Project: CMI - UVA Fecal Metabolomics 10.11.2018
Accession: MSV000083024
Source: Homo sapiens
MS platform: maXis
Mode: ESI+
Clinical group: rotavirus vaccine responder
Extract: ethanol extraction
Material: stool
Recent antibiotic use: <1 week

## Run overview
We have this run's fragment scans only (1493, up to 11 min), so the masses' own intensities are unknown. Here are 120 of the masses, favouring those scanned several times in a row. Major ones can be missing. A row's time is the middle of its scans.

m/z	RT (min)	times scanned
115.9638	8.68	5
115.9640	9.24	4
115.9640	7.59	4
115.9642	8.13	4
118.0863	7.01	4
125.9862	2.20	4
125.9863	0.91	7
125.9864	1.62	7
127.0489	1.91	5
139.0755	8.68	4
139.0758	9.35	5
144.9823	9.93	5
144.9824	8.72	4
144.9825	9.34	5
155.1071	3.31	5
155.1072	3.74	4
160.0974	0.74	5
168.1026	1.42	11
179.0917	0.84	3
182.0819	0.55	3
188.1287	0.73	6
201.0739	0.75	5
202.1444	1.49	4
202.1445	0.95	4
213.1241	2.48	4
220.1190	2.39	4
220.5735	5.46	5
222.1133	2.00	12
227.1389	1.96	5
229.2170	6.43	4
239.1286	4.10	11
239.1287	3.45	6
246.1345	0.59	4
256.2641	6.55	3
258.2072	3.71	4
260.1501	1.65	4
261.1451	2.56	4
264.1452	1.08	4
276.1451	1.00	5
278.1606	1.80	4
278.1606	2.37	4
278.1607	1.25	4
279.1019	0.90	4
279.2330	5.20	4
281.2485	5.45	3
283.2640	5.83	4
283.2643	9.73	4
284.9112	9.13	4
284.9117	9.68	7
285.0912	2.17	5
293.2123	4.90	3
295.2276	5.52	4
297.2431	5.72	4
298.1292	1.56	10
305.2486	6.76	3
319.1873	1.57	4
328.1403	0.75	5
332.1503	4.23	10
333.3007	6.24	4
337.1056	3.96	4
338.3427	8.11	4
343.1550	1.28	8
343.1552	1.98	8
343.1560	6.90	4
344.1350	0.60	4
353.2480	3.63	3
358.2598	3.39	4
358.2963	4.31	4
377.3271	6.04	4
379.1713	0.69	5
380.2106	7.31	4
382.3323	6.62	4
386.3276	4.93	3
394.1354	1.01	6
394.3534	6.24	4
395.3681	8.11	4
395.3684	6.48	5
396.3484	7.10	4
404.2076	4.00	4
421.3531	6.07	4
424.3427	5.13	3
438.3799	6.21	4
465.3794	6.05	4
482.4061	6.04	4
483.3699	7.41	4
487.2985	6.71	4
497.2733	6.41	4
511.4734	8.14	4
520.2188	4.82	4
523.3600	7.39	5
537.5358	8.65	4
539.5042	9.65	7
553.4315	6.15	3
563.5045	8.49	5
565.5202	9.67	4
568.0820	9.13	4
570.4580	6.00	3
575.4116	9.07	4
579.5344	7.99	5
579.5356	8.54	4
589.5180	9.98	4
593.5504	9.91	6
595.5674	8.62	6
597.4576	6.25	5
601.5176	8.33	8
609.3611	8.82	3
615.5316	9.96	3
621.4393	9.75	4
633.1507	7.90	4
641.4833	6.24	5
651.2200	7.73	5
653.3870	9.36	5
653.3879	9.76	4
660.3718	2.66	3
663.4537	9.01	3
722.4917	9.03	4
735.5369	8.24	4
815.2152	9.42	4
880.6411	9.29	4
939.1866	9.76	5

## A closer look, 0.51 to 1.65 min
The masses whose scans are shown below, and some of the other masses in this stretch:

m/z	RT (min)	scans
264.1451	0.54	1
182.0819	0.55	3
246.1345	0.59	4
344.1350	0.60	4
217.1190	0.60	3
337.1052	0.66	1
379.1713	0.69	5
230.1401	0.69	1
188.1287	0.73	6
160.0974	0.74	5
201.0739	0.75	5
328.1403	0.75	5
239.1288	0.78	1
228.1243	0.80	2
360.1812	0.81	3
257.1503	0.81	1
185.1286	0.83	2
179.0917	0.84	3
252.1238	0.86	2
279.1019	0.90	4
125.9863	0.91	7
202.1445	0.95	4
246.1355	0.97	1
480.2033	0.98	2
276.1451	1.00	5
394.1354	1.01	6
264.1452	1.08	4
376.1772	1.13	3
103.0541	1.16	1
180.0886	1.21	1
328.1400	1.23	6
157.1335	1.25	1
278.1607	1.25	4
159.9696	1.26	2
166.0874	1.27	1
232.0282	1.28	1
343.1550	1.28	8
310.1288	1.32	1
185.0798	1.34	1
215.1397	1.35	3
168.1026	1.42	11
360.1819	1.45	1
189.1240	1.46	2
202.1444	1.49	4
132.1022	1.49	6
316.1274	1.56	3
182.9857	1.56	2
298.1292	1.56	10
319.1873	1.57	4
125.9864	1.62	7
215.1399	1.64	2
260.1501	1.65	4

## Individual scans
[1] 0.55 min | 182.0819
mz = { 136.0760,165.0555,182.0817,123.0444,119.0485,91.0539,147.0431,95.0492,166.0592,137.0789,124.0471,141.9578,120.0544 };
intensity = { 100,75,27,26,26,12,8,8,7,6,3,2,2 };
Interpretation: Putatively Tyrosine (C9H11NO3, [M+H]+): NC(Cc1ccc(O)cc1)C(=O)O.
Peaks:
- 182.0817: C9H12NO3+ (precursor)
- 165.0555: C9H9O3+ loss of NH3
- 147.0431: C9H7O2+ loss of H2O + NH3
- 136.0760: C8H10NO+ loss of CH2O2
- 123.0444: C7H7O2+ loss of C2H5NO
- 119.0485: C8H7O+ loss of CH5NO2
- 95.0492: C6H7O+ loss of C3H5NO2
- 91.0539: C7H7+ loss of C2H5NO3

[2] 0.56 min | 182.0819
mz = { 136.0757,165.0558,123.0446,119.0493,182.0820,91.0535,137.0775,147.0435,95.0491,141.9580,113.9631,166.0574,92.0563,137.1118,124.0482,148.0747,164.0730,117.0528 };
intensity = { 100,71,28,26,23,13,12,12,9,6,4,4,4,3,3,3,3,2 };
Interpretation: Ion formula C9H12NO3+; adduct and structure open. Likely class: Carboxylic acids and derivatives. May be an in-source fragment.
Peaks:
- 182.0820: C9H12NO3+ (precursor)
- 165.0558: C9H9O3+ loss of NH3
- 147.0435: C9H7O2+ loss of H2O + NH3
- 136.0757: C8H10NO+ loss of CH2O2
- 123.0446: C7H7O2+ loss of C2H5NO
- 119.0493: C8H7O+ loss of CH5NO2
- 95.0491: C6H7O+ loss of C3H5NO2
- 91.0535: C7H7+ loss of C2H5NO3

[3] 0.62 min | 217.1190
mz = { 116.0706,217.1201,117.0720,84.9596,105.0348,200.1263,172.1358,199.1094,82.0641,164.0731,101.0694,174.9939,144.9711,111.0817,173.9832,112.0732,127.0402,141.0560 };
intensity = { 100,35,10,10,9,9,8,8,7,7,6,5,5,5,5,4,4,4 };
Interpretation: Likely formula C9H16N2O4 ([M+H]+, ion C9H17N2O4+). Likely class: Carboxylic acids and derivatives.
Peaks:
- 217.1201: C9H17N2O4+ (precursor)
- 199.1094: C9H15N2O3+ loss of H2O
- 141.0560: C7H9O3+ loss of C2H8N2O
- 127.0402: C6H7O3+ loss of C3H10N2O
- 116.0706: C5H10NO2+ loss of C4H7NO2
- 111.0817: C7H11O+ loss of C2H6N2O3
- 105.0348: C7H5O+
- 82.0641: C5H8N+ loss of C4H9NO4

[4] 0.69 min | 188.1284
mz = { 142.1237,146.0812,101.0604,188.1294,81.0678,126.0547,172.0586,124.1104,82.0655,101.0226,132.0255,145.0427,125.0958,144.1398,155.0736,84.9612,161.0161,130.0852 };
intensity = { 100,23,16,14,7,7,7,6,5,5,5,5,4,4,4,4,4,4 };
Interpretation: Likely formula C9H17NO3 ([M+H]+, ion C9H18NO3+). Likely class: Carboxylic acids and derivatives.
Peaks:
- 188.1294: C9H18NO3+ (precursor)
- 146.0812: C6H12NO3+ loss of C3H6
- 142.1237: C8H16NO+ loss of CH2O2
- 126.0547: C6H8NO2+
- 125.0958: C8H13O+ loss of CH5NO2
- 101.0604: C5H9O2+ loss of C4H9NO
- 101.0226: C4H5O3+ loss of C5H13N
- 82.0655: C5H8N+ loss of C4H10O3

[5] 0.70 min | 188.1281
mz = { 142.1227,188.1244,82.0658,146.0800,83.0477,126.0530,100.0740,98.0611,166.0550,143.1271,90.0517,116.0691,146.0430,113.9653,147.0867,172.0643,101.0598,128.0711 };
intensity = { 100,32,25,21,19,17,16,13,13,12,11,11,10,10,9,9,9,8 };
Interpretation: Likely formula C9H17NO3 ([M+H]+, ion C9H18NO3+).
Peaks:
- 142.1227: C8H16NO+ loss of CH2O2
- 128.0711: C6H10NO2+ loss of C3H8O
- 101.0598: C5H9O2+ loss of C4H9NO
- 98.0611: C5H8NO+ loss of C4H10O2
- 82.0658: C5H8N+ loss of C4H10O3

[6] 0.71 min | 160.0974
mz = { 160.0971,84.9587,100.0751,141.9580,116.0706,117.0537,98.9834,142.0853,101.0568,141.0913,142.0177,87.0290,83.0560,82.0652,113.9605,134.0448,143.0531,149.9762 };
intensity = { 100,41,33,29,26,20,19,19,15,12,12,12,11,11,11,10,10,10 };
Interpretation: Ion formula C7H14NO3+; adduct and structure open.

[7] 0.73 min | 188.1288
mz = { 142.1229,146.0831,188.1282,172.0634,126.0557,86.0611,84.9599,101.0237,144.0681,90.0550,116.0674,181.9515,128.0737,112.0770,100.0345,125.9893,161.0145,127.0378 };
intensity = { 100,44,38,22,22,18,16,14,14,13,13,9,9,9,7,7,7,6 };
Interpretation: Likely formula C9H17NO3 ([M+H]+, ion C9H18NO3+). Likely class: Carboxylic acids and derivatives.
Peaks:
- 188.1282: C9H18NO3+ (precursor)
- 142.1229: C8H16NO+ loss of CH2O2
- 126.0557: C6H8NO2+
- 112.0770: C6H10NO+ loss of C3H8O2
- 101.0237: C4H5O3+ loss of C5H13N
- 90.0550: C3H8NO2+ loss of C6H10O
- 86.0611: C4H8NO+ loss of C5H10O2

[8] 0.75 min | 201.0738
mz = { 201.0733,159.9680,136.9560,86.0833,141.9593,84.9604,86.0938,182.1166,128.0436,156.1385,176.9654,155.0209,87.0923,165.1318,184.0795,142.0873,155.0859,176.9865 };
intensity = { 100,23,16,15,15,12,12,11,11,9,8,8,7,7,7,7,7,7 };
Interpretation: Best ion formula, uncertain: C7H14NaO5+. This ion alone may not settle the call.

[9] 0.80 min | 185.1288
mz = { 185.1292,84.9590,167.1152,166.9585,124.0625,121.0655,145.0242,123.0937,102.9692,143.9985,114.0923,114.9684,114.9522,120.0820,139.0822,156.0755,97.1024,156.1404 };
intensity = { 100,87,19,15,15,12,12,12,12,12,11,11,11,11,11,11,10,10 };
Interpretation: Likely formula C9H16N2O2 ([M+H]+, ion C9H17N2O2+).

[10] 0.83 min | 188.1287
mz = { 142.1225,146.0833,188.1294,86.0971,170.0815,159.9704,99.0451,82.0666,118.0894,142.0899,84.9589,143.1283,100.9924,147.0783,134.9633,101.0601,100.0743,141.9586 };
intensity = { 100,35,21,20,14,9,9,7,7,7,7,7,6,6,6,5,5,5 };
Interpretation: Likely formula C9H17NO3 ([M+H]+, ion C9H18NO3+).
Peaks:
- 188.1294: C9H18NO3+ (precursor)
- 142.1225: C8H16NO+ loss of CH2O2
- 101.0601: C5H9O2+ loss of C4H9NO
- 99.0451: C5H7O2+ loss of C4H11NO
- 86.0971: C5H12N+ loss of C4H6O3

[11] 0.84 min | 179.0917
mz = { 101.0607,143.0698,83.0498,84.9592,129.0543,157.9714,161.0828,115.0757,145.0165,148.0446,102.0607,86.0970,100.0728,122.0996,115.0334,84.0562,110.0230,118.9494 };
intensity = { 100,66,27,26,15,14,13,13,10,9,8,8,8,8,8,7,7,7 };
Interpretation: Likely formula C7H14O5 ([M+H]+, ion C7H15O5+).
Peaks:
- 143.0698: C7H11O3+ loss of 2 H2O
- 129.0543: C6H9O3+
- 115.0757: C6H11O2+ loss of CH2O2 + H2O
- 101.0607: C5H9O2+ loss of C2H6O3
- 83.0498: C5H7O+
Ranked candidates for C7H14O5 [M+H]+:
- beta-Digitalopyranose, COC1C(O)C(C)OC(O)C1O, p=0.10
- Digitalose, COC(C(O)C=O)C(O)C(C)O, p=0.09
- 2-(hydroxymethyl)-4-methoxyoxane-3,5-diol, COC1C(O)COC(CO)C1O, p=0.04
- other, p=0.77

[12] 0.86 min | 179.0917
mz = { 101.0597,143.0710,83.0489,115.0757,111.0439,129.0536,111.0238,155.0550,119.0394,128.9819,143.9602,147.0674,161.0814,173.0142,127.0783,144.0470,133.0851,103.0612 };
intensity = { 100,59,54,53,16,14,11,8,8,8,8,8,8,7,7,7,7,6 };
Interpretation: Likely formula C7H14O5 ([M+H]+, ion C7H15O5+).
Peaks:
- 161.0814: C7H13O4+ loss of H2O
- 143.0710: C7H11O3+ loss of 2 H2O
- 133.0851: C6H13O3+ loss of CH2O2
- 129.0536: C6H9O3+
- 115.0757: C6H11O2+ loss of CH2O2 + H2O
- 111.0439: C6H7O2+
- 101.0597: C5H9O2+ loss of C2H6O3
- 83.0489: C5H7O+

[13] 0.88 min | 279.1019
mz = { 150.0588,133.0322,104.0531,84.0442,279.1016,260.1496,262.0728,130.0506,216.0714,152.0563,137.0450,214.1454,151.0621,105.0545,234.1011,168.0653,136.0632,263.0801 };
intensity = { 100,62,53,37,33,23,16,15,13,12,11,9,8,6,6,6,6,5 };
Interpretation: Formula C10H18N2O5S, ion [M+H]+. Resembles gamma-Glutamylmethionine (NC(CCC(O)=NC(CCSC)C(=O)O)C(=O)O) but not peak for peak; possibly an isomer.
Peaks:
- 279.1016: C10H19N2O5S+ (precursor)
- 262.0728: C10H16NO5S+ loss of NH3
- 168.0653: C8H10NO3+
- 150.0588: C5H12NO2S+ loss of C5H7NO3
- 133.0322: C5H9O2S+ loss of C5H10N2O3
- 130.0506: C5H8NO3+ loss of C5H11NO2S
- 104.0531: C4H10NS+ loss of C6H9NO5
- 84.0442: C4H6NO+ loss of C6H13NO4S

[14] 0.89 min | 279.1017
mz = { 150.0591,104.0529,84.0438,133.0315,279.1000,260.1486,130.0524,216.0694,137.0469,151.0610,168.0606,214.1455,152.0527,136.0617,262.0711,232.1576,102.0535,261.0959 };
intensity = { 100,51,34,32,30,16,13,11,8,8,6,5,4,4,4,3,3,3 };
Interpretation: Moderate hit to gamma-Glutamylmethionine, CSCCC(N=C(O)CCC(N)C(=O)O)C(=O)O; C10H18N2O5S as [M+H]+. The formula is firmer than the structure.
Peaks:
- 279.1000: C10H19N2O5S+ (precursor)
- 216.0694: C9H14NO3S+ loss of CH5NO2
- 150.0591: C5H12NO2S+ loss of C5H7NO3
- 133.0315: C5H9O2S+ loss of C5H10N2O3
- 130.0524: C8H6N2+•
- 104.0529: C4H10NS+ loss of C6H9NO5
- 84.0438: C4H6NO+ loss of C6H13NO4S

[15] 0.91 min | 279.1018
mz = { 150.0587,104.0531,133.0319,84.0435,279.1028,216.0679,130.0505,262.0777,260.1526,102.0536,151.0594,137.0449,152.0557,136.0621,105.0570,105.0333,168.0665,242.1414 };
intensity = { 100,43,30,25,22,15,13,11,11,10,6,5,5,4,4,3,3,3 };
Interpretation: Formula C10H18N2O5S, ion [M+H]+. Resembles gamma-Glutamylmethionine (C(CC(O)=NC(CCSC)C(=O)O)C(N)C(=O)O) but not peak for peak; possibly an isomer.
Peaks:
- 279.1028: C10H19N2O5S+ (precursor)
- 216.0679: C9H14NO3S+ loss of CH5NO2
- 168.0665: C8H10NO3+
- 150.0587: C5H12NO2S+ loss of C5H7NO3
- 133.0319: C5H9O2S+ loss of C5H10N2O3
- 130.0505: C5H8NO3+ loss of C5H11NO2S
- 104.0531: C4H10NS+ loss of C6H9NO5
- 84.0435: C4H6NO+ loss of C6H13NO4S

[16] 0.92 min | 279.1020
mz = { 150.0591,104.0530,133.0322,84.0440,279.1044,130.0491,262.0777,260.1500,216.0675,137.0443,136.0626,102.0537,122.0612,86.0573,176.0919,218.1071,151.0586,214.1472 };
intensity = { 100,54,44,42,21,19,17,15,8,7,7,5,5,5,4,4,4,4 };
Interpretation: C10H18N2O5S, [M+H]+: gamma-Glutamylmethionine or an isomer (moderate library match). CSCCC(N=C(O)CCC(N)C(=O)O)C(=O)O.
Peaks:
- 279.1044: C10H19N2O5S+ (precursor)
- 216.0675: C9H14NO3S+ loss of CH5NO2
- 150.0591: C5H12NO2S+ loss of C5H7NO3
- 133.0322: C5H9O2S+ loss of C5H10N2O3
- 130.0491: C5H8NO3+ loss of C5H11NO2S
- 122.0612: C7H8NO+
- 104.0530: C4H10NS+ loss of C6H9NO5
- 84.0440: C4H6NO+ loss of C6H13NO4S

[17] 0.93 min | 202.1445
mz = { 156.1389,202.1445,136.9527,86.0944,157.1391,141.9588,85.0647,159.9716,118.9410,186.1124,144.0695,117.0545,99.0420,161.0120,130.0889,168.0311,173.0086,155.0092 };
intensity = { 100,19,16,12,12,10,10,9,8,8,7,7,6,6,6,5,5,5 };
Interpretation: Likely formula C10H19NO3 ([M+H]+, ion C10H20NO3+).
Peaks:
- 202.1445: C10H20NO3+ (precursor)
- 186.1124: C9H16NO3+ loss of CH4
- 156.1389: C9H18NO+ loss of CH2O2
- 117.0545: C5H9O3+ loss of C5H11N
- 85.0647: C5H9O+ loss of C5H11NO2

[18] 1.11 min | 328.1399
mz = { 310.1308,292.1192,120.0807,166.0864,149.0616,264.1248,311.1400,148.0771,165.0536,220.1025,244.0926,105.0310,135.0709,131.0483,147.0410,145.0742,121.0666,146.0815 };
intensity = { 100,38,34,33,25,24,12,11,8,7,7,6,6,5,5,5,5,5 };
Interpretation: Likely formula C15H21NO7 ([M+H]+, ion C15H22NO7+).
Peaks:
- 310.1308: C15H20NO6+ loss of H2O
- 292.1192: C15H18NO5+ loss of 2 H2O
- 264.1248: C14H18NO4+ loss of CH2O2 + H2O
- 166.0864: C9H12NO2+ loss of C6H10O5
- 165.0536: C9H9O3+ loss of C6H13NO4
- 146.0815: C6H12NO3+ loss of C9H10O4
- 131.0483: C9H7O+ loss of C6H15NO6
- 120.0807: C8H10N+

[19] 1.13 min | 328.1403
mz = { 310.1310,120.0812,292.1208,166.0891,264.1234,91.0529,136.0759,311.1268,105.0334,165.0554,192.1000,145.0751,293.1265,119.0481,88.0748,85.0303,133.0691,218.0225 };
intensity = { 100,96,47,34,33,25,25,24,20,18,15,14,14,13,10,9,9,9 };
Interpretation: Likely formula C15H21NO7 ([M+H]+, ion C15H22NO7+).
Peaks:
- 310.1310: C15H20NO6+ loss of H2O
- 264.1234: C14H18NO4+ loss of CH2O2 + H2O
- 165.0554: C9H9O3+ loss of C6H13NO4
- 136.0759: C8H10NO+ loss of C7H12O6
- 120.0812: C8H10N+
- 119.0481: C8H7O+
- 105.0334: C7H5O+
- 88.0748: C4H10NO+
Ranked candidates for C15H21NO7 [M+H]+:
- NC(Cc1ccccc1)C(=O)OCC(O)C(O)C(O)C(O)C=O, p=0.06
- O=CC(NC(Cc1ccccc1)C(=O)O)C(O)C(O)C(O)CO, p=0.04
- other, p=0.90

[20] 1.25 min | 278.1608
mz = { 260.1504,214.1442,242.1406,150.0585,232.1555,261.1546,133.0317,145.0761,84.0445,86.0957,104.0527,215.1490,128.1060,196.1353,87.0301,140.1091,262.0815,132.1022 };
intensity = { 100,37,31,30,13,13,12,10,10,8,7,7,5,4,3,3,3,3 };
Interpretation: Likely formula C12H23NO6 ([M+H]+, ion C12H24NO6+).
Peaks:
- 260.1504: C12H22NO5+ loss of H2O
- 242.1406: C12H20NO4+ loss of 2 H2O
- 232.1555: C11H22NO4+ loss of CH2O2
- 214.1442: C11H20NO3+ loss of CH2O2 + H2O
- 128.1060: C7H14NO+ loss of C5H10O5
- 86.0957: C5H12N+ loss of C7H12O6
- 84.0445: C4H6NO+ loss of C8H18O5

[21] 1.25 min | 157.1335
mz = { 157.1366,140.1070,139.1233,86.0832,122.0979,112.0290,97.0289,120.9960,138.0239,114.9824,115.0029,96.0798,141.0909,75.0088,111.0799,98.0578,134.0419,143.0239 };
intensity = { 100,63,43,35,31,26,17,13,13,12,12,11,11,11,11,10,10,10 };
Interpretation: Precursor loses NH3 to 140.1070, H2O to 139.1233. Candidate ion formulas, none certain: C8H17N2O+, score 0.93. The first would be C8H16N2O as [M+H]+. If C8H17N2O+: fragments: 140.1070 C8H14NO+, 139.1233 C8H15N2+, 111.0799 C7H11O+, 96.0798 C6H10N+. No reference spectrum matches.

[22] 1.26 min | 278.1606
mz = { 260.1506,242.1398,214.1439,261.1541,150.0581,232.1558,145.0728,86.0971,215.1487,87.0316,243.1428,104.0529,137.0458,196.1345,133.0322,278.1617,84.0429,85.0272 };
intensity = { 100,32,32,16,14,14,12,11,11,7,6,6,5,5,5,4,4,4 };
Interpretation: Likely formula C12H23NO6 ([M+H]+, ion C12H24NO6+).
Peaks:
- 278.1617: C12H24NO6+ (precursor)
- 260.1506: C12H22NO5+ loss of H2O
- 242.1398: C12H20NO4+ loss of 2 H2O
- 232.1558: C11H22NO4+ loss of CH2O2
- 214.1439: C11H20NO3+ loss of CH2O2 + H2O
- 196.1345: C11H18NO2+
- 137.0458: C4H9O5+ loss of C8H15NO
- 86.0971: C5H12N+ loss of C7H12O6

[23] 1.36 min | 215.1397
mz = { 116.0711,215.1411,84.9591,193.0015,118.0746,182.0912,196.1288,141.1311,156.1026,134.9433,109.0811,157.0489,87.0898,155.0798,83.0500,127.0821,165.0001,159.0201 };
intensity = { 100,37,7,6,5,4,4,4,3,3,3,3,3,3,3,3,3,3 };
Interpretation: Likely formula C10H18N2O3 ([M+H]+, ion C10H19N2O3+).
Peaks:
- 215.1411: C10H19N2O3+ (precursor)
- 116.0711: C5H10NO2+ loss of C5H9NO

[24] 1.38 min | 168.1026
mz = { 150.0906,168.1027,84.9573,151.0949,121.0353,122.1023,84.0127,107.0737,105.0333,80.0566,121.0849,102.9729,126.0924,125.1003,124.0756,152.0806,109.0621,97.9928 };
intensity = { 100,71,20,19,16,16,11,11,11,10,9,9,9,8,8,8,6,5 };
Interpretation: Likely formula C9H13NO2 ([M+H]+, ion C9H14NO2+).
Peaks:
- 168.1027: C9H14NO2+ (precursor)
- 150.0906: C9H12NO+ loss of H2O
- 126.0924: C7H12NO+ loss of C2H2O
- 124.0756: C7H10NO+ loss of C2H4O
- 107.0737: C7H9N+•
- 105.0333: C7H5O+

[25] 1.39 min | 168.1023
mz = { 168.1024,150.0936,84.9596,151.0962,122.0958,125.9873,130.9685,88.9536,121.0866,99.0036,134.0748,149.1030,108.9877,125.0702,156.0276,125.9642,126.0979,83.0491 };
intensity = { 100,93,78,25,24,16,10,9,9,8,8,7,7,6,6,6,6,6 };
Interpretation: Likely formula C9H13NO2 ([M+H]+, ion C9H14NO2+).

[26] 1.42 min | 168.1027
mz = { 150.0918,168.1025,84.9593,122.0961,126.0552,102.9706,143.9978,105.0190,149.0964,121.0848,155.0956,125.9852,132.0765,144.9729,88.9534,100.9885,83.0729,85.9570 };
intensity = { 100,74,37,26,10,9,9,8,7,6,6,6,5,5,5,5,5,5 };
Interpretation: Likely formula C9H13NO2 ([M+H]+, ion C9H14NO2+).
Peaks:
- 168.1025: C9H14NO2+ (precursor)
- 150.0918: C9H12NO+ loss of H2O
- 126.0552: C6H8NO2+ loss of C3H6
- 122.0961: C8H12N+ loss of CH2O2

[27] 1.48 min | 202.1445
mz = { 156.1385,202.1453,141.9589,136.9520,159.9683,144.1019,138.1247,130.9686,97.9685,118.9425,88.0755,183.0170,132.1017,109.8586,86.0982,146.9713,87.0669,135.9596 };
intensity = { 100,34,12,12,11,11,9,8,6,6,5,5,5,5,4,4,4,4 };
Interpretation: Likely formula C10H19NO3 ([M+H]+, ion C10H20NO3+). Likely class: Carboxylic acids and derivatives.
Peaks:
- 202.1453: C10H20NO3+ (precursor)
- 156.1385: C9H18NO+ loss of CH2O2
- 144.1019: C7H14NO2+ loss of C3H6O
- 132.1017: C6H14NO2+ loss of C4H6O
- 88.0755: C4H10NO+ loss of C6H10O2

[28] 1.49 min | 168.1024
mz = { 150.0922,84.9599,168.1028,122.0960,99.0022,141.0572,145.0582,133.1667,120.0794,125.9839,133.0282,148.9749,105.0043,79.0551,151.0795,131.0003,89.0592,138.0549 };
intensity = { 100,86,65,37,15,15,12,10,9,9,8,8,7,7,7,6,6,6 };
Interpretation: Likely formula C9H13NO2 ([M+H]+, ion C9H14NO2+).
Peaks:
- 168.1028: C9H14NO2+ (precursor)
- 150.0922: C9H12NO+ loss of H2O
- 138.0549: C7H8NO2+ loss of C2H6
- 122.0960: C8H12N+ loss of CH2O2
- 79.0551: C6H7+ loss of C3H7NO2
Ranked candidates for C9H13NO2 [M+H]+:
- Metaraminol, CC(N)C(O)c1cccc(O)c1, p=0.16
- other, p=0.84

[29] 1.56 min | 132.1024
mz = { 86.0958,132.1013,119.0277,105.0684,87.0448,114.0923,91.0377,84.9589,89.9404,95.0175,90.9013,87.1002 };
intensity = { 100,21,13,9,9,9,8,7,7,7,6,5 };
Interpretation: Likely formula C6H13NO2 ([M+H]+, ion C6H14NO2+). Likely class: Carboxylic acids and derivatives.
Peaks:
- 132.1013: C6H14NO2+ (precursor)
- 114.0923: C6H12NO+ loss of H2O
- 87.0448: C4H7O2+ loss of C2H7N
- 86.0958: C5H12N+ loss of CH2O2
Ranked candidates for C6H13NO2 [M+H]+:
- Isoleucine, CCC(C)C(N)C(=O)O, p=0.16
- other, p=0.84

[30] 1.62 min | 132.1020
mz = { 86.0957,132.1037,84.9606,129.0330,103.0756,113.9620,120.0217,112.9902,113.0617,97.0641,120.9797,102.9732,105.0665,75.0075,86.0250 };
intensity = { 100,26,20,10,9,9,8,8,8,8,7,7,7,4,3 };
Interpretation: Likely formula C6H13NO2 ([M+H]+, ion C6H14NO2+). Likely class: Carboxylic acids and derivatives.
Peaks:
- 103.0756: C5H11O2+ loss of CH3N
- 97.0641: C6H9O+ loss of H2O + NH3
- 86.0957: C5H12N+ loss of CH2O2
Ranked candidates for C6H13NO2 [M+H]+:
- Leucine, CC(C)CC(N)C(=O)O, p=0.47
- Isoleucine, CCC(C)C(N)C(=O)O, p=0.07
- other, p=0.46

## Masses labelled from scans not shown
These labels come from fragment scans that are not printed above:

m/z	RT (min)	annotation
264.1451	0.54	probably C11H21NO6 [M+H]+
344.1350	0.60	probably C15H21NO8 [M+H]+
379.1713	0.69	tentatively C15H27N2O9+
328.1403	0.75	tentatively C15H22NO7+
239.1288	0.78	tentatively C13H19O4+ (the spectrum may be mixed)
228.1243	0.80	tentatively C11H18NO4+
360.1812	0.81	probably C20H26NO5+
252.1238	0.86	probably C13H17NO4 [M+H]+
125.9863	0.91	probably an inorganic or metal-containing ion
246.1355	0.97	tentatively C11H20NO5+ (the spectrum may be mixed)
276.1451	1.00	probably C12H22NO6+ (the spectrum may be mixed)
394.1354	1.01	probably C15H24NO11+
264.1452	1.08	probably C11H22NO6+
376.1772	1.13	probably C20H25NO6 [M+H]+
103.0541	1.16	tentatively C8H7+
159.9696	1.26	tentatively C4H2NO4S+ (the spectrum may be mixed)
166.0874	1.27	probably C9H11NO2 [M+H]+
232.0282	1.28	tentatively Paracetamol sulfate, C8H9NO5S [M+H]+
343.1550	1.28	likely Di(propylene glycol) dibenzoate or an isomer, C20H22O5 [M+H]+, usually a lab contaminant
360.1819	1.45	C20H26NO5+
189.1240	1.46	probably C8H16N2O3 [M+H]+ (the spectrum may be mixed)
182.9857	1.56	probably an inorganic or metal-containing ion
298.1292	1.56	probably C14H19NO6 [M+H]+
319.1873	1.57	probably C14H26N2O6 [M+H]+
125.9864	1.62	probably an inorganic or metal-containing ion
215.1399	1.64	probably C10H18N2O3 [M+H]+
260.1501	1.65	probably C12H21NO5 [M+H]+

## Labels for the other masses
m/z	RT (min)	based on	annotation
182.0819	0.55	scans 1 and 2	putatively Tyrosine, C9H11NO3 [M+H]+
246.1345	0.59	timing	probably [M+H-H2O]+ of the molecule that gives 264.1451 (C11H21NO6)
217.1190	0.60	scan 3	probably C9H16N2O4 [M+H]+
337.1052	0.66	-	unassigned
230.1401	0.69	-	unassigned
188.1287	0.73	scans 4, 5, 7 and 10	probably C9H17NO3 [M+H]+
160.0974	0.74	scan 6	probably C7H14NO3+
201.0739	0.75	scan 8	tentatively C7H14NaO5+
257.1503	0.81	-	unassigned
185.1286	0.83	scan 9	probably C9H16N2O2 [M+H]+
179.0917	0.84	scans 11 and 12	probably C7H14O5 [M+H]+
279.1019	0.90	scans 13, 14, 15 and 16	tentatively gamma-Glutamylmethionine or an isomer, C10H18N2O5S [M+H]+
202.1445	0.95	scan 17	probably C10H19NO3 [M+H]+
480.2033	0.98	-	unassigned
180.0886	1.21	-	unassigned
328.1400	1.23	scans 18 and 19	probably C15H21NO7 [M+H]+
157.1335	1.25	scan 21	unassigned
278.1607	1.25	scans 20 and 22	probably C12H23NO6 [M+H]+
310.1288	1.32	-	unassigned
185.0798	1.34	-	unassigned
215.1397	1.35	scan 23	probably C10H18N2O3 [M+H]+
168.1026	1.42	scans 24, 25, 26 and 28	probably C9H13NO2 [M+H]+
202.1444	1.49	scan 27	probably C10H19NO3 [M+H]+
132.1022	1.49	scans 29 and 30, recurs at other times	probably C6H13NO2 [M+H]+ (perhaps background, or a peak's tail)
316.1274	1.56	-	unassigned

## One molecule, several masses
- At 0.54 min, 2 masses probably come from one molecule, C11H21NO6: 264.1451 [M+H]+ and 246.1345 [M+H-H2O]+.